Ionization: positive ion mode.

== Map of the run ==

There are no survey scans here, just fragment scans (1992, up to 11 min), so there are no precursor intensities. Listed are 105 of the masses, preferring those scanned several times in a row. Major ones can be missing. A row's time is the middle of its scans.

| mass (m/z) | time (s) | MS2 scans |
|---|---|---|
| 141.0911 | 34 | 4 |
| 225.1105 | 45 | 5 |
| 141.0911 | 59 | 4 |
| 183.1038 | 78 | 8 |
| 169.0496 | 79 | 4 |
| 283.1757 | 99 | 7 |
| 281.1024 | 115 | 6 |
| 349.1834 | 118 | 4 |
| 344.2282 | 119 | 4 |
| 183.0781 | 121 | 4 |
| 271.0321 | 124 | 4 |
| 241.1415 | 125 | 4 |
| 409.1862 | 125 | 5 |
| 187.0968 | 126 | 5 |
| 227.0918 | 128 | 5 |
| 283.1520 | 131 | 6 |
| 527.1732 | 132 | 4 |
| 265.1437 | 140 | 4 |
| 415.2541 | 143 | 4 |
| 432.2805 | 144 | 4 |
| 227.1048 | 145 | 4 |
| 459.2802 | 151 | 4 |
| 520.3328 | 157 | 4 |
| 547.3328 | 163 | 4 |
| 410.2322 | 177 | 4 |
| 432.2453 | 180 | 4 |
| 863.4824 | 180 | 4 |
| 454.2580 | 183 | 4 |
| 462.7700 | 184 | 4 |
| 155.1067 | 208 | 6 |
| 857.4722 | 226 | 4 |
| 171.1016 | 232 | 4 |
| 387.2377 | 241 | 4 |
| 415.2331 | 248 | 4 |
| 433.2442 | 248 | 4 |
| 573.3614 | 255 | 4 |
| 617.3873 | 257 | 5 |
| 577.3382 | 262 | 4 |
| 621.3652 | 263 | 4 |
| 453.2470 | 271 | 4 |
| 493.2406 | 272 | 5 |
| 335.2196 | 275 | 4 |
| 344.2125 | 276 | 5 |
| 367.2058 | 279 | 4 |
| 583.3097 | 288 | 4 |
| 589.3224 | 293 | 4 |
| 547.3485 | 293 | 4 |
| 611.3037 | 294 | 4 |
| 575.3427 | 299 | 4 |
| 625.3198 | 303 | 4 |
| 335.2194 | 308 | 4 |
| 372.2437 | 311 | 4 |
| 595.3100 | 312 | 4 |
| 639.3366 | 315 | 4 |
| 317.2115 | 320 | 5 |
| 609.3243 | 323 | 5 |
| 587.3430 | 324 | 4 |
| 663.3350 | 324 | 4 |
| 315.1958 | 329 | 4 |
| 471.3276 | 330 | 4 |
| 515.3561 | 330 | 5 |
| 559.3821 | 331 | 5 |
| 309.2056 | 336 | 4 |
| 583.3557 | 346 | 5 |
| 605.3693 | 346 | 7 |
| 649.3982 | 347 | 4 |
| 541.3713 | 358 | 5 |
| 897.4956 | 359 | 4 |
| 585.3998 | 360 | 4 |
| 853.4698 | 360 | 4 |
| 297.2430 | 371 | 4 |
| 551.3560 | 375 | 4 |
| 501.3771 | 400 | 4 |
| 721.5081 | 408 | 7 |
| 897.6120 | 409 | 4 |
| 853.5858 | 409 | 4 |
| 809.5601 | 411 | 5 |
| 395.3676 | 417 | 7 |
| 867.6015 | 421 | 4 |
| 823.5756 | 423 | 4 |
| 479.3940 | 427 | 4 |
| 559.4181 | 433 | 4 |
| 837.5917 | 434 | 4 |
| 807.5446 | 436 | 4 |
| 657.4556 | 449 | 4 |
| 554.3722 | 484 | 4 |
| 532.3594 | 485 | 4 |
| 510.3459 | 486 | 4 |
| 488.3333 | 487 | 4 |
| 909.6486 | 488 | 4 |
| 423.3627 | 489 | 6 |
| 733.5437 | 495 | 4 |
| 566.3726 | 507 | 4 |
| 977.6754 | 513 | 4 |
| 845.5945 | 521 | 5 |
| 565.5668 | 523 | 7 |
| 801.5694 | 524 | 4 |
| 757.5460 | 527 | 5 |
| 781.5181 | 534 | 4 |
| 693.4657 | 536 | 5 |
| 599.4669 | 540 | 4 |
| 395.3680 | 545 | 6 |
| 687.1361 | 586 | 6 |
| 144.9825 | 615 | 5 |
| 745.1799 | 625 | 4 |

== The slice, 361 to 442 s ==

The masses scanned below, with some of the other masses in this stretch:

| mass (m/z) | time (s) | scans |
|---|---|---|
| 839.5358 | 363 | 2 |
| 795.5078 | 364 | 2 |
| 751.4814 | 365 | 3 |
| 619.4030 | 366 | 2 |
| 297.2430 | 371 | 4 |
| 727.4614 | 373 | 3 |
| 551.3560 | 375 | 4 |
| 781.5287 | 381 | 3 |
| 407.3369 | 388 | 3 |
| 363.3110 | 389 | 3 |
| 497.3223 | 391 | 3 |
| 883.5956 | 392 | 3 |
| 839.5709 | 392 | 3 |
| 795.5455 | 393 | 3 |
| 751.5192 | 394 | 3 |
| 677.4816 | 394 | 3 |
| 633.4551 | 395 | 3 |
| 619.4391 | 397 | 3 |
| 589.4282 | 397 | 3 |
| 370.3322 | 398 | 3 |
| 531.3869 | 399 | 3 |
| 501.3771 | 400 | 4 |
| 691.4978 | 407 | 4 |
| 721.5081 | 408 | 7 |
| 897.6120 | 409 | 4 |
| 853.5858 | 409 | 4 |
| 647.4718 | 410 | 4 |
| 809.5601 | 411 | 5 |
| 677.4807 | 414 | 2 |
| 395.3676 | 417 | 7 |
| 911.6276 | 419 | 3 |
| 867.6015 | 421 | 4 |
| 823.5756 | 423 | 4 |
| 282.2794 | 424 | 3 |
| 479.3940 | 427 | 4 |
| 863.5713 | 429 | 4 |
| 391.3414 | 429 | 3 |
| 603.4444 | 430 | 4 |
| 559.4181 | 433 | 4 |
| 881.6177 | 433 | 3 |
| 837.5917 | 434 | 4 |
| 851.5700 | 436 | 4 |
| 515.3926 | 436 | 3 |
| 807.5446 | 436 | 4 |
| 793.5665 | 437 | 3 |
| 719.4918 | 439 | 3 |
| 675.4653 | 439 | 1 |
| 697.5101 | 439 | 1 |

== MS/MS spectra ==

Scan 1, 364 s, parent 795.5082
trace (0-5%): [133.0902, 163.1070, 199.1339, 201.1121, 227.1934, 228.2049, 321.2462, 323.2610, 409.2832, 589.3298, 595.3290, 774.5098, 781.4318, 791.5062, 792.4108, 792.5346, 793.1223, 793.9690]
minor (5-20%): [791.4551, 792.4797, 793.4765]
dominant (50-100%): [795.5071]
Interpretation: The ion is C38H76NaO15+. Another ion of the same compound would help confirm this.

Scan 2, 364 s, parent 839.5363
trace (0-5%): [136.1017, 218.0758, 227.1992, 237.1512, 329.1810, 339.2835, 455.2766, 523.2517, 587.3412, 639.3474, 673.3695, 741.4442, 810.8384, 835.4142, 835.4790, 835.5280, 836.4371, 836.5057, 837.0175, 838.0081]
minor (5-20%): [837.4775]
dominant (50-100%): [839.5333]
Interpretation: Best ion formula, uncertain: C40H80NaO16+. Another ion of the same compound would help confirm this.

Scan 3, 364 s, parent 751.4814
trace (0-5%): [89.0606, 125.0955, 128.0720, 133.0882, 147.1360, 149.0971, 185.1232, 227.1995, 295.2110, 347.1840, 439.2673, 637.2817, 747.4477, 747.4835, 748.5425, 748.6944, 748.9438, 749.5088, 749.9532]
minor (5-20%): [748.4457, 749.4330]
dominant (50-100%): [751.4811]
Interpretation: Best ion formula, uncertain: C36H72NaO14+. A better scan would help confirm this.

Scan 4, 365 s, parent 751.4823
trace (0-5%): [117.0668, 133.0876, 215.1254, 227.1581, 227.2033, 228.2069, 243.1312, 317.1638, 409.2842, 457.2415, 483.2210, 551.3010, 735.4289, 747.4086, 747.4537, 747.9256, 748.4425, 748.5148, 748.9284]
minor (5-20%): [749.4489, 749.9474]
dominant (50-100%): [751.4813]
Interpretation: Best ion formula, uncertain: C36H72NaO14+. A better scan would help confirm this.

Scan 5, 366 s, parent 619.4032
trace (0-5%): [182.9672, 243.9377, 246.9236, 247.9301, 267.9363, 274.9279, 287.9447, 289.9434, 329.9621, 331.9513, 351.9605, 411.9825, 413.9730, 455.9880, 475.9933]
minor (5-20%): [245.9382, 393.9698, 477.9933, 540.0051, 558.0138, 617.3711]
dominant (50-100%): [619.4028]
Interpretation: Best ion formula, uncertain: C30H60NaO11+. A better scan would help confirm this.

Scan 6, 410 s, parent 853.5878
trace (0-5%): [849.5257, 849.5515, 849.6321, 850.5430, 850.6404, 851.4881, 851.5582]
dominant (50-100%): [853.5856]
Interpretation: Best ion formula, uncertain: C42H86NaO15+. Another ion of the same compound would help confirm this.

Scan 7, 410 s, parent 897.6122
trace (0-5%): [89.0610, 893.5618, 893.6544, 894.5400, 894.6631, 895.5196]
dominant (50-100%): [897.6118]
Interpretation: Best ion formula, uncertain: C44H90NaO16+. Another ion of the same compound would help confirm this.

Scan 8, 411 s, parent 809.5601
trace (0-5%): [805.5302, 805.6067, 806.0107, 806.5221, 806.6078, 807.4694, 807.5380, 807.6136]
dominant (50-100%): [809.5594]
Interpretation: Best ion formula, uncertain: C43H83KN2O7P+. Another ion of the same compound would help confirm this.

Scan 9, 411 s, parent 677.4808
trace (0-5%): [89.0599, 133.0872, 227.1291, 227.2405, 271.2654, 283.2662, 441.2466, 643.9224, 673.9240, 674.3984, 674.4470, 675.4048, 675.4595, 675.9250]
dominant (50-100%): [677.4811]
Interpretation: Best ion formula, uncertain: C34H70NaO11+. Another ion of the same compound would help confirm this.

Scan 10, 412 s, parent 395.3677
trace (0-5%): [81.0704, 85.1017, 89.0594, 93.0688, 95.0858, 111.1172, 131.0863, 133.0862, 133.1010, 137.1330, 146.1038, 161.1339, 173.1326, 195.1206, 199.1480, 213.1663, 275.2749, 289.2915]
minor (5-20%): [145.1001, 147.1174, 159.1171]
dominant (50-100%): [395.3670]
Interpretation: Best ion formula, uncertain: C29H47+. Confidence 0.87.
Peak assignments: 81.0704 = C6H9+; 85.1017 = C6H13+; 93.0688 = C7H9+; 95.0858 = C7H11+; 111.1172 = C8H15+; 133.1010 = C10H13+; 137.1330 = C10H17+; 145.1001 = C11H13+; 147.1174 = C11H15+; 159.1171 = C12H15+; 173.1326 = C13H17+; 199.1480 = C15H19+; 395.3670 = precursor

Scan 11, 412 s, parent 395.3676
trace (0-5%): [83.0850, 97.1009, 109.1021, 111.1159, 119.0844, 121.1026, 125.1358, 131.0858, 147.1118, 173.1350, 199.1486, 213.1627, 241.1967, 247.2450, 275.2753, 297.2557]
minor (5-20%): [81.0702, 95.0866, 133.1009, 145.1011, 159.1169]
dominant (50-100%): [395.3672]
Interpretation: Best ion formula, uncertain: C29H47+. Confidence 0.88. Class: Steroids and steroid derivatives.
Peak assignments: 81.0702 = C6H9+; 83.0850 = C6H11+; 97.1009 = C7H13+; 111.1159 = C8H15+; 119.0844 = C9H11+; 131.0858 = C10H11+; 133.1009 = C10H13+; 145.1011 = C11H13+; 159.1169 = C12H15+; 199.1486 = C15H19+; 213.1627 = C16H21+; 395.3672 = precursor
Ranked candidates: Ikshusterol, CCC(CCC(C)C1CCC2C3C(O)C=C4CC(O)CCC4(C)C3CCC12C)C(C)C as [M+H-2H2O]+ 19%; Stigmast-4-ene-3,6-diol, CCC(CCC(C)C1CCC2C3CC(O)C4=CC(O)CCC4(C)C3CCC12C)C(C)C as [M+H-2H2O]+ 4%; CCC(CCC(C)C1CCC2C3C=CC4=CC=CCC4(C)C3CCC12C)C(C)C as [M+H]+ 4%; something else 73%

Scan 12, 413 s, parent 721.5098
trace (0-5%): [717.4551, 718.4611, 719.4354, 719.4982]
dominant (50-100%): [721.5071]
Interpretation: Best ion formula, uncertain: C36H74NaO12+. Another ion of the same compound would help confirm this.

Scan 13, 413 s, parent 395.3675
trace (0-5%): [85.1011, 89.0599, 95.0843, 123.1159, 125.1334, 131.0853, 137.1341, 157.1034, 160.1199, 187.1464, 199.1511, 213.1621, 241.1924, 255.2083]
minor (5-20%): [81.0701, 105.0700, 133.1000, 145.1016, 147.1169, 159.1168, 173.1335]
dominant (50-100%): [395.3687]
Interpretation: Best ion formula, uncertain: C29H47+. A better scan would help confirm this. Confidence 0.85.
Peak assignments: 81.0701 = C6H9+; 85.1011 = C6H13+; 105.0700 = C8H9+; 123.1159 = C9H15+; 131.0853 = C10H11+; 133.1000 = C10H13+; 145.1016 = C11H13+; 147.1169 = C11H15+; 159.1168 = C12H15+; 395.3687 = precursor

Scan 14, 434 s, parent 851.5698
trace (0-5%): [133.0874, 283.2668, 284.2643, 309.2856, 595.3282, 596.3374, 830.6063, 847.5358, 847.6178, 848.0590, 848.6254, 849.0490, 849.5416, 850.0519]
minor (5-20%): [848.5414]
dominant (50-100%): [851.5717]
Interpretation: Best ion formula, uncertain: C42H84NaO15+. Another ion of the same compound would help confirm this.

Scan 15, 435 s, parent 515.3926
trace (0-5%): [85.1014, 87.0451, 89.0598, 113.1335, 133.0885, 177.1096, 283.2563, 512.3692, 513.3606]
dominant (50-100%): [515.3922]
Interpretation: Best ion formula, uncertain: C27H56NaO7+. A better scan would help confirm this.

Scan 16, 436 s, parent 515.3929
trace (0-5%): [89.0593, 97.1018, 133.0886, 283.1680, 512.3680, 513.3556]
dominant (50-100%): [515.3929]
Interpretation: Best ion formula, uncertain: C27H56NaO7+. A better scan would help confirm this.

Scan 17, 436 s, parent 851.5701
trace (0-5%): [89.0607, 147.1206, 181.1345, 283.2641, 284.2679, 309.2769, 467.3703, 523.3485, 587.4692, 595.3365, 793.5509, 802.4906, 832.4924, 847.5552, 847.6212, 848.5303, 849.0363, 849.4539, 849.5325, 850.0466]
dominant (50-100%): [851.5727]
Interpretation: Best ion formula, uncertain: C42H84NaO15+. Another ion of the same compound would help confirm this.

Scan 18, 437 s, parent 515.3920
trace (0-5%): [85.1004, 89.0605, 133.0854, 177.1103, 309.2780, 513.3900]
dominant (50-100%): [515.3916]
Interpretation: Best ion formula, uncertain: C27H56NaO7+. A better scan would help confirm this.

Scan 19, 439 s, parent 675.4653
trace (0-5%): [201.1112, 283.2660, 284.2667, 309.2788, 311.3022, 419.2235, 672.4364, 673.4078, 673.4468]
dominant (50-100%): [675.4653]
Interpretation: Best ion formula, uncertain: C34H68NaO11+. A better scan would help confirm this.

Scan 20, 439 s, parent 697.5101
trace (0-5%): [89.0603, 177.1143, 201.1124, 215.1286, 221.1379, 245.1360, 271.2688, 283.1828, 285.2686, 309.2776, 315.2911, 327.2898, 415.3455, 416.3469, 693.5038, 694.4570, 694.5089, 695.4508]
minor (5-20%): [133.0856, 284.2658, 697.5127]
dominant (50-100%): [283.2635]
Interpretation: [M+H]+ of C36H72O12; a weak lead is CCCCCCCCCCCCCCCC(=O)OCCOCCOCCOCCOCCOCCOCCOCCOCCOCCO or something close to it. Confidence 0.63. Class: Fatty Acyls.
Peak assignments: 133.0856 = C6H13O3+; 283.2635 = C18H35O2+; 309.2776 = C20H37O2+; 697.5127 = precursor

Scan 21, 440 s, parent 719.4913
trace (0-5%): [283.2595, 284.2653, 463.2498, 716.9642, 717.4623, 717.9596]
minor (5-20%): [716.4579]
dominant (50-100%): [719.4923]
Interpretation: Comes out with scan 20, and together they fit one molecule, C36H72O12, as [M+H]+ there and [M+Na]+ here. So this ion is probably C36H72NaO12+.

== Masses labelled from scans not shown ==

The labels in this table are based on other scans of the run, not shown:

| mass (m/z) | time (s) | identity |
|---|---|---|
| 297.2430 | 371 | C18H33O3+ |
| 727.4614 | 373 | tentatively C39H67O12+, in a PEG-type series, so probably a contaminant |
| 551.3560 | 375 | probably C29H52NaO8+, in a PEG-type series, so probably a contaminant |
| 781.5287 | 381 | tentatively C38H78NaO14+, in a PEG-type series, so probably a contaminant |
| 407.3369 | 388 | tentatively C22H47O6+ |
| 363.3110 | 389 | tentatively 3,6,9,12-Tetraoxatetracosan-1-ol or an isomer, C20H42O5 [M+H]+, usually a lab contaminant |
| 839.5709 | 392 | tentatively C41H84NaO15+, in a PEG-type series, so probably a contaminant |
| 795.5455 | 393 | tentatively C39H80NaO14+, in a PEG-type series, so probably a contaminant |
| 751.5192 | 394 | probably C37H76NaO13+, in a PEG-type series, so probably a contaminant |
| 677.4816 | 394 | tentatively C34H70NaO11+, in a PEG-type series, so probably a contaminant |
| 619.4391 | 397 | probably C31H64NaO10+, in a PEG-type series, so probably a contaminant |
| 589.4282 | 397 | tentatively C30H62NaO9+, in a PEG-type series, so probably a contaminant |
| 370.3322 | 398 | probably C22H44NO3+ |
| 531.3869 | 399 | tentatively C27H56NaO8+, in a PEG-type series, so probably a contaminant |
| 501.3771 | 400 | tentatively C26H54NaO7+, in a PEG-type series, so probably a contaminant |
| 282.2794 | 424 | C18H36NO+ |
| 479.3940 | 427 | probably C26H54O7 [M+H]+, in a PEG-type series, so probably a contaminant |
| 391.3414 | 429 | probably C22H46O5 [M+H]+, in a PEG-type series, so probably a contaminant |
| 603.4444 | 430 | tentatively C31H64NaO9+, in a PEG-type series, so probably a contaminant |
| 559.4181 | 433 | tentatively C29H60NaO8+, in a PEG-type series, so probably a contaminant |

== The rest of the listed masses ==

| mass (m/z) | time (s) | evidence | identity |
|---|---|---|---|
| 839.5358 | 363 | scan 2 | tentatively C40H80NaO16+ |
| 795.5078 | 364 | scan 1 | probably C38H76NaO15+ |
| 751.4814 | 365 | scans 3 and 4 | tentatively C36H72NaO14+ |
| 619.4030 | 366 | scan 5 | tentatively C30H60NaO11+ |
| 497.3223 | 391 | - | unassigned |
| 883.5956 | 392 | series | probably a PEG-type polymer or detergent, one of a series 44.026 Da apart in neutral mass |
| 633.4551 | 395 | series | probably a PEG-type polymer or detergent, one of a series 44.026 Da apart in neutral mass |
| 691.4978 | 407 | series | probably a PEG-type polymer or detergent, one of a series 44.026 Da apart in neutral mass |
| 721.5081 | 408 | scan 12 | tentatively C36H74NaO12+, in a PEG-type series, so probably a contaminant |
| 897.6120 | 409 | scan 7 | tentatively C44H90NaO16+, in a PEG-type series, so probably a contaminant |
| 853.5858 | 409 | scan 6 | tentatively C42H86NaO15+, in a PEG-type series, so probably a contaminant |
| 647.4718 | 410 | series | probably a PEG-type polymer or detergent, one of a series 44.026 Da apart in neutral mass |
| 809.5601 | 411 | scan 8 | tentatively C43H83KN2O7P+ |
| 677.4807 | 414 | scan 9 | tentatively C34H70NaO11+, in a PEG-type series, so probably a contaminant |
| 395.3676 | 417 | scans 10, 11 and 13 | tentatively C29H47+ |
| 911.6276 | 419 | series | probably a PEG-type polymer or detergent, one of a series 44.026 Da apart in neutral mass |
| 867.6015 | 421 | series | probably a PEG-type polymer or detergent, one of a series 44.026 Da apart in neutral mass |
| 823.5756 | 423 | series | probably a PEG-type polymer or detergent, one of a series 44.026 Da apart in neutral mass |
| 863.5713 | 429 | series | probably a PEG-type polymer or detergent, one of a series 44.026 Da apart in neutral mass |
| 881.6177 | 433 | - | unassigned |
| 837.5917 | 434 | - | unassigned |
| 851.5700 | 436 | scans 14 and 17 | tentatively C42H84NaO15+ |
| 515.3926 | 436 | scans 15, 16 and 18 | tentatively C27H56NaO7+, in a PEG-type series, so probably a contaminant |
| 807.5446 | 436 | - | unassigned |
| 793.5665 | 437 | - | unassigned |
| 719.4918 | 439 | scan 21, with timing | probably [M+Na]+ of the molecule that gives 697.5101 (C36H72O12), usually a lab contaminant |
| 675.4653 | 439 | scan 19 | tentatively C34H68NaO11+ |
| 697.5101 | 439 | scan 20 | tentatively CCCCCCCCCCCCCCCC(=O)OCCOCCOCCOCCOCCOCCOCCOCCOCCOCCO or an isomer, C36H72O12 [M+H]+, usually a lab contaminant |

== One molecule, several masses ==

- At 439 s, 2 masses probably come from one molecule, tentatively CCCCCCCCCCCCCCCC(=O)OCCOCCOCCOCCOCCOCCOCCOCCOCCOCCO or an isomer (C36H72O12), usually a lab contaminant: 697.5101 [M+H]+ and 719.4918 [M+Na]+.